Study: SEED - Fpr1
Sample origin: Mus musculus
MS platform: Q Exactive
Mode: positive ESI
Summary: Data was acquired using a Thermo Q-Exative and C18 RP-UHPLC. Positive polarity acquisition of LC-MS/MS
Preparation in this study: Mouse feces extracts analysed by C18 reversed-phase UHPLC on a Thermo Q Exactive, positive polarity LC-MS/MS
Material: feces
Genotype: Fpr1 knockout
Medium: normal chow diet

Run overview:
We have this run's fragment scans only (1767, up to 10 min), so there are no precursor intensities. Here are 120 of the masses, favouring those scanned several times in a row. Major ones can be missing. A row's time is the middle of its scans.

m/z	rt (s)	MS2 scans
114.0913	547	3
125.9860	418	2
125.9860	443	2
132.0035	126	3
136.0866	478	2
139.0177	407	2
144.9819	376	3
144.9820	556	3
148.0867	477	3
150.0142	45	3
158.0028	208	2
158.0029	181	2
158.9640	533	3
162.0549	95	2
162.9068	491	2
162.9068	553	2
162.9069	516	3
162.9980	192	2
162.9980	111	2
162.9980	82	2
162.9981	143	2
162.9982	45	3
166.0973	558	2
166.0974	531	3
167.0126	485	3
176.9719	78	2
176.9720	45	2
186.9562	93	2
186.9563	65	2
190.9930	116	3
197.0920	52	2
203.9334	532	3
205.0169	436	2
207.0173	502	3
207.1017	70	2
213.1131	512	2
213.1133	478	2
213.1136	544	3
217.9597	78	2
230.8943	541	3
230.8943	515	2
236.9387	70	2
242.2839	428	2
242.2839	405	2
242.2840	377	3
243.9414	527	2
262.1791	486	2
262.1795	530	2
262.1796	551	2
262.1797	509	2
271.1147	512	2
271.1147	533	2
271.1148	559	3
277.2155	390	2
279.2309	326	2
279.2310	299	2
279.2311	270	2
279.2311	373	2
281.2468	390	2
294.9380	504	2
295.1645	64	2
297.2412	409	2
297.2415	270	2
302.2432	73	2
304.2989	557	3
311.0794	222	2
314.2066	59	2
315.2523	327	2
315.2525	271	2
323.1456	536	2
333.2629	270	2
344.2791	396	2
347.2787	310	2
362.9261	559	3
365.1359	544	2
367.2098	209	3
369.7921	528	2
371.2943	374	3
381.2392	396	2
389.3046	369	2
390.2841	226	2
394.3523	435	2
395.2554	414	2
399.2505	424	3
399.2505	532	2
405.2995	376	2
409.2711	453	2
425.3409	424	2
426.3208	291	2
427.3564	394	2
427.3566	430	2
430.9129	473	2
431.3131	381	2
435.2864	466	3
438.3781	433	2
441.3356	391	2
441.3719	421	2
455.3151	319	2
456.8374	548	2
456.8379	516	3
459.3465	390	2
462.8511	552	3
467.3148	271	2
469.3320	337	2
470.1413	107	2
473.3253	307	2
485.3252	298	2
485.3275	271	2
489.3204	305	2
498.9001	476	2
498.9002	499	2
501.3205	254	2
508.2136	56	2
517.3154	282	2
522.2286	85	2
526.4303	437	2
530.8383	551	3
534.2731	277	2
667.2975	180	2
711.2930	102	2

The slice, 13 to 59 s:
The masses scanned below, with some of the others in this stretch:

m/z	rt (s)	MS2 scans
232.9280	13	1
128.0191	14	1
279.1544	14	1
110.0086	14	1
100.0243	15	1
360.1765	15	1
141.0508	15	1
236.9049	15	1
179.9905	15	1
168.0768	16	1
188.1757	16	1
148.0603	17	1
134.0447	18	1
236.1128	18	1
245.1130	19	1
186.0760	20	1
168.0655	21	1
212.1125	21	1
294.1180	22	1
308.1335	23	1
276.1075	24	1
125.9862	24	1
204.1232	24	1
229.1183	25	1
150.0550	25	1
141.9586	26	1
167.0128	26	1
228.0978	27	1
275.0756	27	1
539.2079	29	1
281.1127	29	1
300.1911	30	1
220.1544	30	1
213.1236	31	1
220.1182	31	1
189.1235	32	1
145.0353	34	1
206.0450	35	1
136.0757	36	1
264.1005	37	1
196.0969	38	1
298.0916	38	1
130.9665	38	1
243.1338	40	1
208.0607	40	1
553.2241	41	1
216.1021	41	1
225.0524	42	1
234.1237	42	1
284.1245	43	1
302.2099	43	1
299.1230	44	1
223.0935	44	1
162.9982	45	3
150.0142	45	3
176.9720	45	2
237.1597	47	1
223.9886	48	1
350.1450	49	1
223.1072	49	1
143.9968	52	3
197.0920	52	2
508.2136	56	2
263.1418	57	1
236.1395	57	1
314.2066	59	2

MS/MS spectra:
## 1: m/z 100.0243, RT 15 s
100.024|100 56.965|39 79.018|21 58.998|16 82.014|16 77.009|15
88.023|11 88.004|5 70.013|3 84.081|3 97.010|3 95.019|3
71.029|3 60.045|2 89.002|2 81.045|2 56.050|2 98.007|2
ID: Reads as magnesium adduct ion (MgC2H6NO2+).

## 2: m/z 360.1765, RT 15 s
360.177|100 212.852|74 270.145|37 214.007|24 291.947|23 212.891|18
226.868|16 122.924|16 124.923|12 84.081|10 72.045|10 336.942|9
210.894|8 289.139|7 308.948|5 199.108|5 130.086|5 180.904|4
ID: By mass alone: 130.086 C6H12NO2+, 84.081 C5H10N+, 72.045 C3H6NO+.

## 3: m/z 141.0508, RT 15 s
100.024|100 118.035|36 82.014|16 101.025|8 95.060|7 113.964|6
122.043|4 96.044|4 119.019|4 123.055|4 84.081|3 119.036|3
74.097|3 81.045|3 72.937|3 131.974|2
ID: Reads as magnesium adduct ion (MgC4H9N2O2+).

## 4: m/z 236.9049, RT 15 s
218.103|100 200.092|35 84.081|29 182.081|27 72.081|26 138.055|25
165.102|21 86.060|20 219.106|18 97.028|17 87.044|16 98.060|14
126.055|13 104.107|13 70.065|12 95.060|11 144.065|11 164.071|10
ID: No confident match or formula.

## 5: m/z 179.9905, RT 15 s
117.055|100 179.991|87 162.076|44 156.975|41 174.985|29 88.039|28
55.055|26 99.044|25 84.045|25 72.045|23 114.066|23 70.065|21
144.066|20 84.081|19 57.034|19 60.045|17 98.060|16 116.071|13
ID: No confident match or formula.

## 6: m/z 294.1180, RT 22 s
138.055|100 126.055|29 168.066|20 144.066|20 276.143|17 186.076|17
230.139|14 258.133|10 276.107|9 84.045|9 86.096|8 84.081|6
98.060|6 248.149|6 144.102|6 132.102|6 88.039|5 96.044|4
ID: Fragments: 276.107 C11H18NO7+, 186.076 C8H12NO4+, 168.066 C8H10NO3+, 144.066 C6H10NO3+, 138.055 C7H8NO2+, 126.055 C6H8NO2+. Tentatively N-Acetylmuramic Acid, CC(=O)NC1C(O)OC(CO)C(O)C1OC(C)C(=O)O (C11H19NO8, [M+H]+).
Candidates for C11H19NO8 [M+H]+, with the chance of each:
  N-Acetylmuramic Acid, CC(=O)NC1C(O)OC(CO)C(O)C1OC(C)C(=O)O 69%
  other 31%

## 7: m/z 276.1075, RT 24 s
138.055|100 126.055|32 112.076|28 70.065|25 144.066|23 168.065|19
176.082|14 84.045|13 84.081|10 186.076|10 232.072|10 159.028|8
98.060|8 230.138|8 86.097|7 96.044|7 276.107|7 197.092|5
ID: Appears at about the same time as scan 6, and together they fit one molecule, C11H19NO8, as [M+H]+ there and [M+H-H2O]+ here. That would make the ion C11H18NO7+.
Candidates, with the chance of each:
  N-Acetylmuramic Acid, CC(=O)NC1C(O)OC(CO)C(O)C1OC(C)C(=O)O as [M+H-H2O]+ 33%
  CC(O)=NC1C2OCC(O2)C(O)C1OC(C)C(=O)O as [M+H]+ 26%
  C=CC(=O)N(C(C)=O)C1C(O)OC(CO)C(O)C1O as [M+H]+ 21%
  other 20%

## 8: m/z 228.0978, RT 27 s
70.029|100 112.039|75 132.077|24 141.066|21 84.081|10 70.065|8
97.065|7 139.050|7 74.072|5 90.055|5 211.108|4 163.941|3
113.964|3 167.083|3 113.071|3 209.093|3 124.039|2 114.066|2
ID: Tentative composition C9H14N3O4+.

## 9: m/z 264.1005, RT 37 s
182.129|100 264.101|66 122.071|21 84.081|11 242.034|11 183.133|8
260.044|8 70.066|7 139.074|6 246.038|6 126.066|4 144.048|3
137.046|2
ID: By mass alone: 84.081 C5H10N+, 70.066 C4H8N+. Tentative formulas, best first: C9H18N3O4S+, score 0.16.

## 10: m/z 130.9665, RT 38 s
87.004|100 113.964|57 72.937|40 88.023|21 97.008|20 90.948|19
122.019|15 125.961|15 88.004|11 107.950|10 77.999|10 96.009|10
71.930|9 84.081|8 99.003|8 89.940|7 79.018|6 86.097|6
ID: Reads as iron adduct ion (FeC2H5NO2+).

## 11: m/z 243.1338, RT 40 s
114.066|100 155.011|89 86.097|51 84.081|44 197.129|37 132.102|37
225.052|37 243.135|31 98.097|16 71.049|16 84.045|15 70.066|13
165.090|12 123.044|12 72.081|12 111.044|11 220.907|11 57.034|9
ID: Mass differences fit CH2O2 to 197.129. Fragments: 197.129 C10H17N2O2+, 132.102 C6H14NO2+, 86.097 C5H12N+, 84.081 C5H10N+. C11H19N2O4+; most likely C11H18N2O4 as [M+H]+. No structure assigned.

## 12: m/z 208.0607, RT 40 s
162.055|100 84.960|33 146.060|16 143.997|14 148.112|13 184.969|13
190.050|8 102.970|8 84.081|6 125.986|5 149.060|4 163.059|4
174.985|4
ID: Reads as calcium adduct ion (CaC4H14N3O4+).

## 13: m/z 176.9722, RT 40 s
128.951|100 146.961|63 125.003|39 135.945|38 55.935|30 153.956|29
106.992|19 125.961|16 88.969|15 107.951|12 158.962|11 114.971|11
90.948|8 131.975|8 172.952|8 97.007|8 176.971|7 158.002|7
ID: Likely inorganic or metal-containing ion.

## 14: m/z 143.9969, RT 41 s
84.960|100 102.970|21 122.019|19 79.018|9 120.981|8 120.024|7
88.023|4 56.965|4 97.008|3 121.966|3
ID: Likely inorganic or metal-containing ion. A better scan would help confirm this.

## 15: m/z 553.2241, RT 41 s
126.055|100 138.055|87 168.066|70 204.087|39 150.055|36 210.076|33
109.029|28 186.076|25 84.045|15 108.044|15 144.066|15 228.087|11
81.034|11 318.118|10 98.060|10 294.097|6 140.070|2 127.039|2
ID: C22H37N2O14+; most likely C22H36N2O14 as [M+H]+. No structure assigned.
Candidates for C22H36N2O14 [M+H]+, with the chance of each:
  COC(=O)C(C)OC1C(NC(C)=O)C(O)OC(COC(C)=O)C1OC1OC(CO)C(O)C(O)C1NC(C)=O (in silico) 15%
  other 85%

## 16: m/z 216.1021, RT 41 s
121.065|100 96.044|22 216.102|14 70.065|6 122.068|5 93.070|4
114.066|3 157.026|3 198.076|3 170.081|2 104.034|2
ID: C13H14NO2+; most likely C13H13NO2 as [M+H]+. No structure assigned.

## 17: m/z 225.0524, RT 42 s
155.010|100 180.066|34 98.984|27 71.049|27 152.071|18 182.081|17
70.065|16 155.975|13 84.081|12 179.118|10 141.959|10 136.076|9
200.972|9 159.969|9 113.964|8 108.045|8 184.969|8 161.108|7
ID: By mass alone: 136.076 C8H10NO+, 108.045 C6H6NO+, 84.081 C5H10N+, 71.049 C4H7O+, 70.065 C4H8N+.

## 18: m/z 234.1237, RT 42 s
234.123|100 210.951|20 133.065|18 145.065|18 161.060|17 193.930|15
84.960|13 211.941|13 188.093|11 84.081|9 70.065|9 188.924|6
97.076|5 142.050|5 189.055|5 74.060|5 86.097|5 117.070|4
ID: Tentative composition C12H16N3O2+. The call may need more than this one scan.

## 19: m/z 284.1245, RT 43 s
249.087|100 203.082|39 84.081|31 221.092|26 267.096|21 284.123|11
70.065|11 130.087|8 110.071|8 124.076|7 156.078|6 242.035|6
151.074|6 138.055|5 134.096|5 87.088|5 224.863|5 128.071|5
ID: Mass differences fit H2O + NH3 to 249.087. The ion is C12H18N3O5+. A better scan would help confirm this.

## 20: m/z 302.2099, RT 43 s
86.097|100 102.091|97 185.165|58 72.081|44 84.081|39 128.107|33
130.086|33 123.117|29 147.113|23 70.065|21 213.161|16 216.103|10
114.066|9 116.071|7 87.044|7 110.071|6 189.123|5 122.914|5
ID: Assigned ions: 102.091 C5H12NO+, 86.097 C5H12N+. Tentative composition C14H28N3O4+.
Candidates for C14H27N3O4 [M+H]+, with the chance of each:
  Leu-Val-Ala, CC(C)CC(N)C(=O)NC(C(=O)NC(C)C(=O)O)C(C)C 9%
  Leu-Ala-Val, CC(C)CC(N)C(=O)NC(C)C(=O)NC(C(=O)O)C(C)C 8%
  Ile-Val-Ala, CCC(C)C(N)C(=O)NC(C(=O)NC(C)C(=O)O)C(C)C 6%
  Val-Leu-Ala, CC(C)CC(NC(=O)C(N)C(C)C)C(=O)NC(C)C(=O)O 6%
  Val-Ile-Ala, CCC(C)C(NC(=O)C(N)C(C)C)C(=O)NC(C)C(=O)O 6%
  other 65%

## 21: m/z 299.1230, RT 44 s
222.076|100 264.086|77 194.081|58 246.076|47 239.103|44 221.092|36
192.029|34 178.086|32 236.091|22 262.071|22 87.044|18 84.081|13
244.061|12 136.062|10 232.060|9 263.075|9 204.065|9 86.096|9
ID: Mass differences fit H2O + NH3 to 264.086, C2H4O2 to 239.103. The ion is C13H19N2O6+. A better scan would help confirm this.

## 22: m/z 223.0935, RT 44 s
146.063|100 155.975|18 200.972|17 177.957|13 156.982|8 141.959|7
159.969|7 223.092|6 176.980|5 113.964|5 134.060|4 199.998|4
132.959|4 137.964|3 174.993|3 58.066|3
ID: Tentative composition C10H16NaO4+. The call may need more than this one scan. Some main peaks are unassigned, so the spectrum may be mixed.

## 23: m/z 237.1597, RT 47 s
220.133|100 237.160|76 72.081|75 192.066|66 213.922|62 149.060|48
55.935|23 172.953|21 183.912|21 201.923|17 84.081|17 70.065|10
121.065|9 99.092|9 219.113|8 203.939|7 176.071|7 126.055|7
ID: Mass differences fit NH3 to 220.133. C13H21N2O2+; most likely C13H20N2O2 as [M+H]+. No structure assigned.
Candidates for C13H20N2O2 [M+H]+, with the chance of each:
  N-(4-aminobutyl)-3-(4-hydroxyphenyl)propanimidic acid, NCCCCNC(=O)CCc1ccc(O)cc1 25%
  NCCCCNC(=O)CCc1cccc(O)c1 (in silico) 10%
  N-(4-aminobutyl)-3-(2-hydroxyphenyl)propanamide, NCCCCNC(=O)CCc1ccccc1O 8%
  other 57%

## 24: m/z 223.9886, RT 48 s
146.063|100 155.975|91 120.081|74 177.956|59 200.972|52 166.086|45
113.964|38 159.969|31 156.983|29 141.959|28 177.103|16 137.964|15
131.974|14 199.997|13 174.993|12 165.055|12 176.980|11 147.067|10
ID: Likely inorganic or metal-containing ion.

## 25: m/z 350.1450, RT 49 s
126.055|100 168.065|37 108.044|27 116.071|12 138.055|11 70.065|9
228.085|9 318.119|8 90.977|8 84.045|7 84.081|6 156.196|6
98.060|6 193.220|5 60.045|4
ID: Fragments: 168.065 C8H10NO3+, 126.055 C6H8NO2+, 116.071 C5H10NO2+, 108.044 C6H6NO+. Tentative composition C14H24NO9+.

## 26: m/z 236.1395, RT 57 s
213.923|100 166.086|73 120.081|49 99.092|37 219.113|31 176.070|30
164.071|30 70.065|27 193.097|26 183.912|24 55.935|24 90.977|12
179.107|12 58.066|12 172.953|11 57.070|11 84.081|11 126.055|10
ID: Mass differences fit NH3 to 219.113. By mass alone: 120.081 C8H10N+, 99.092 C5H11N2+, 70.065 C4H8N+, 58.066 C3H8N+, 57.070 C4H9+.

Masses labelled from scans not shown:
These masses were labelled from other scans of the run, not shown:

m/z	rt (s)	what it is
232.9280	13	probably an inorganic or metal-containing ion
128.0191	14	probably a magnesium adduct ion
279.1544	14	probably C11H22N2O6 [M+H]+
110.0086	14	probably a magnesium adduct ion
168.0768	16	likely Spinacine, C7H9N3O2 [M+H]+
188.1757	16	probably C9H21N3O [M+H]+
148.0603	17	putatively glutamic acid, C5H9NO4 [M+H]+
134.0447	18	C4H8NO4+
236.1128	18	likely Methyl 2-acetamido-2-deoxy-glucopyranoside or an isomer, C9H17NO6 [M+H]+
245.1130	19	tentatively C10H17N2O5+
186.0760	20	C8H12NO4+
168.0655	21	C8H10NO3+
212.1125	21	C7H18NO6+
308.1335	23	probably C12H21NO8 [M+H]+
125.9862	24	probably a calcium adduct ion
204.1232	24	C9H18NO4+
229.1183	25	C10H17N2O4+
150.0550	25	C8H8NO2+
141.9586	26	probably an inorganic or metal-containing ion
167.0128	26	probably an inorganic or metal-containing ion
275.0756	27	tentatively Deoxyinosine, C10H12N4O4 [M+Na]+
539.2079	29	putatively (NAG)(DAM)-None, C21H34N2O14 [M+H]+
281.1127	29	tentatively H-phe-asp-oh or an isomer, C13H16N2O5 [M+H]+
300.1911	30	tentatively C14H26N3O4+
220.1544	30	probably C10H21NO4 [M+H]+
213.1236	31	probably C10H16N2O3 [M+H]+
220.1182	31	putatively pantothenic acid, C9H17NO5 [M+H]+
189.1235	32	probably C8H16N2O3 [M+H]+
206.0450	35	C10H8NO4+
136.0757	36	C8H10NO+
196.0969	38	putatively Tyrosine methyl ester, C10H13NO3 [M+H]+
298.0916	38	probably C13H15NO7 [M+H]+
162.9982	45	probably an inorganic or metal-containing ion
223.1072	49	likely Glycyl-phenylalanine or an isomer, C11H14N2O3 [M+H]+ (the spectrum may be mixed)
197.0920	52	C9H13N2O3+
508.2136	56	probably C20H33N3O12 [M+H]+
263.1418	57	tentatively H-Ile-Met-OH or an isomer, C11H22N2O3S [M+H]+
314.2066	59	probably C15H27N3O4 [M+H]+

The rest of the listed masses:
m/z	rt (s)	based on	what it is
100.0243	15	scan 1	probably a magnesium adduct ion
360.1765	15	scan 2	unknown
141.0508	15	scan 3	probably a magnesium adduct ion
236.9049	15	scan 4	unknown
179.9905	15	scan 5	unknown
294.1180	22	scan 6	tentatively N-Acetylmuramic Acid, C11H19NO8 [M+H]+
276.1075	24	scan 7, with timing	probably [M+H-H2O]+ of the molecule that gives 294.1180 (tentatively N-Acetylmuramic Acid)
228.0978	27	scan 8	tentatively C9H14N3O4+
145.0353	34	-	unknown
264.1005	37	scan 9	unknown
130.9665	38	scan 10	probably an iron adduct ion
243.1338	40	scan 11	probably C11H18N2O4 [M+H]+
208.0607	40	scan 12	probably a calcium adduct ion
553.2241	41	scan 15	probably C22H36N2O14 [M+H]+
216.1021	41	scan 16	probably C13H13NO2 [M+H]+
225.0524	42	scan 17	unknown
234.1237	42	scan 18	tentatively C12H16N3O2+
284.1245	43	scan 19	probably C12H18N3O5+
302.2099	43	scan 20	tentatively C14H28N3O4+
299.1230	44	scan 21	probably C13H19N2O6+
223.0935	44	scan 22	tentatively C10H16NaO4+ (the spectrum may be mixed)
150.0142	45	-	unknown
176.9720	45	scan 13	probably an inorganic or metal-containing ion
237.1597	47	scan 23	probably C13H20N2O2 [M+H]+
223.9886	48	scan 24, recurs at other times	probably an inorganic or metal-containing ion (perhaps background, or a peak's tail)
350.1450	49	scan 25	tentatively C14H24NO9+
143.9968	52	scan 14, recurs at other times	probably an inorganic or metal-containing ion (perhaps background, or a peak's tail)
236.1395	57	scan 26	unknown

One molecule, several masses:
- At 22 s, 2 masses probably come from one molecule, tentatively N-Acetylmuramic Acid (C11H19NO8): 294.1180 [M+H]+ and 276.1075 [M+H-H2O]+.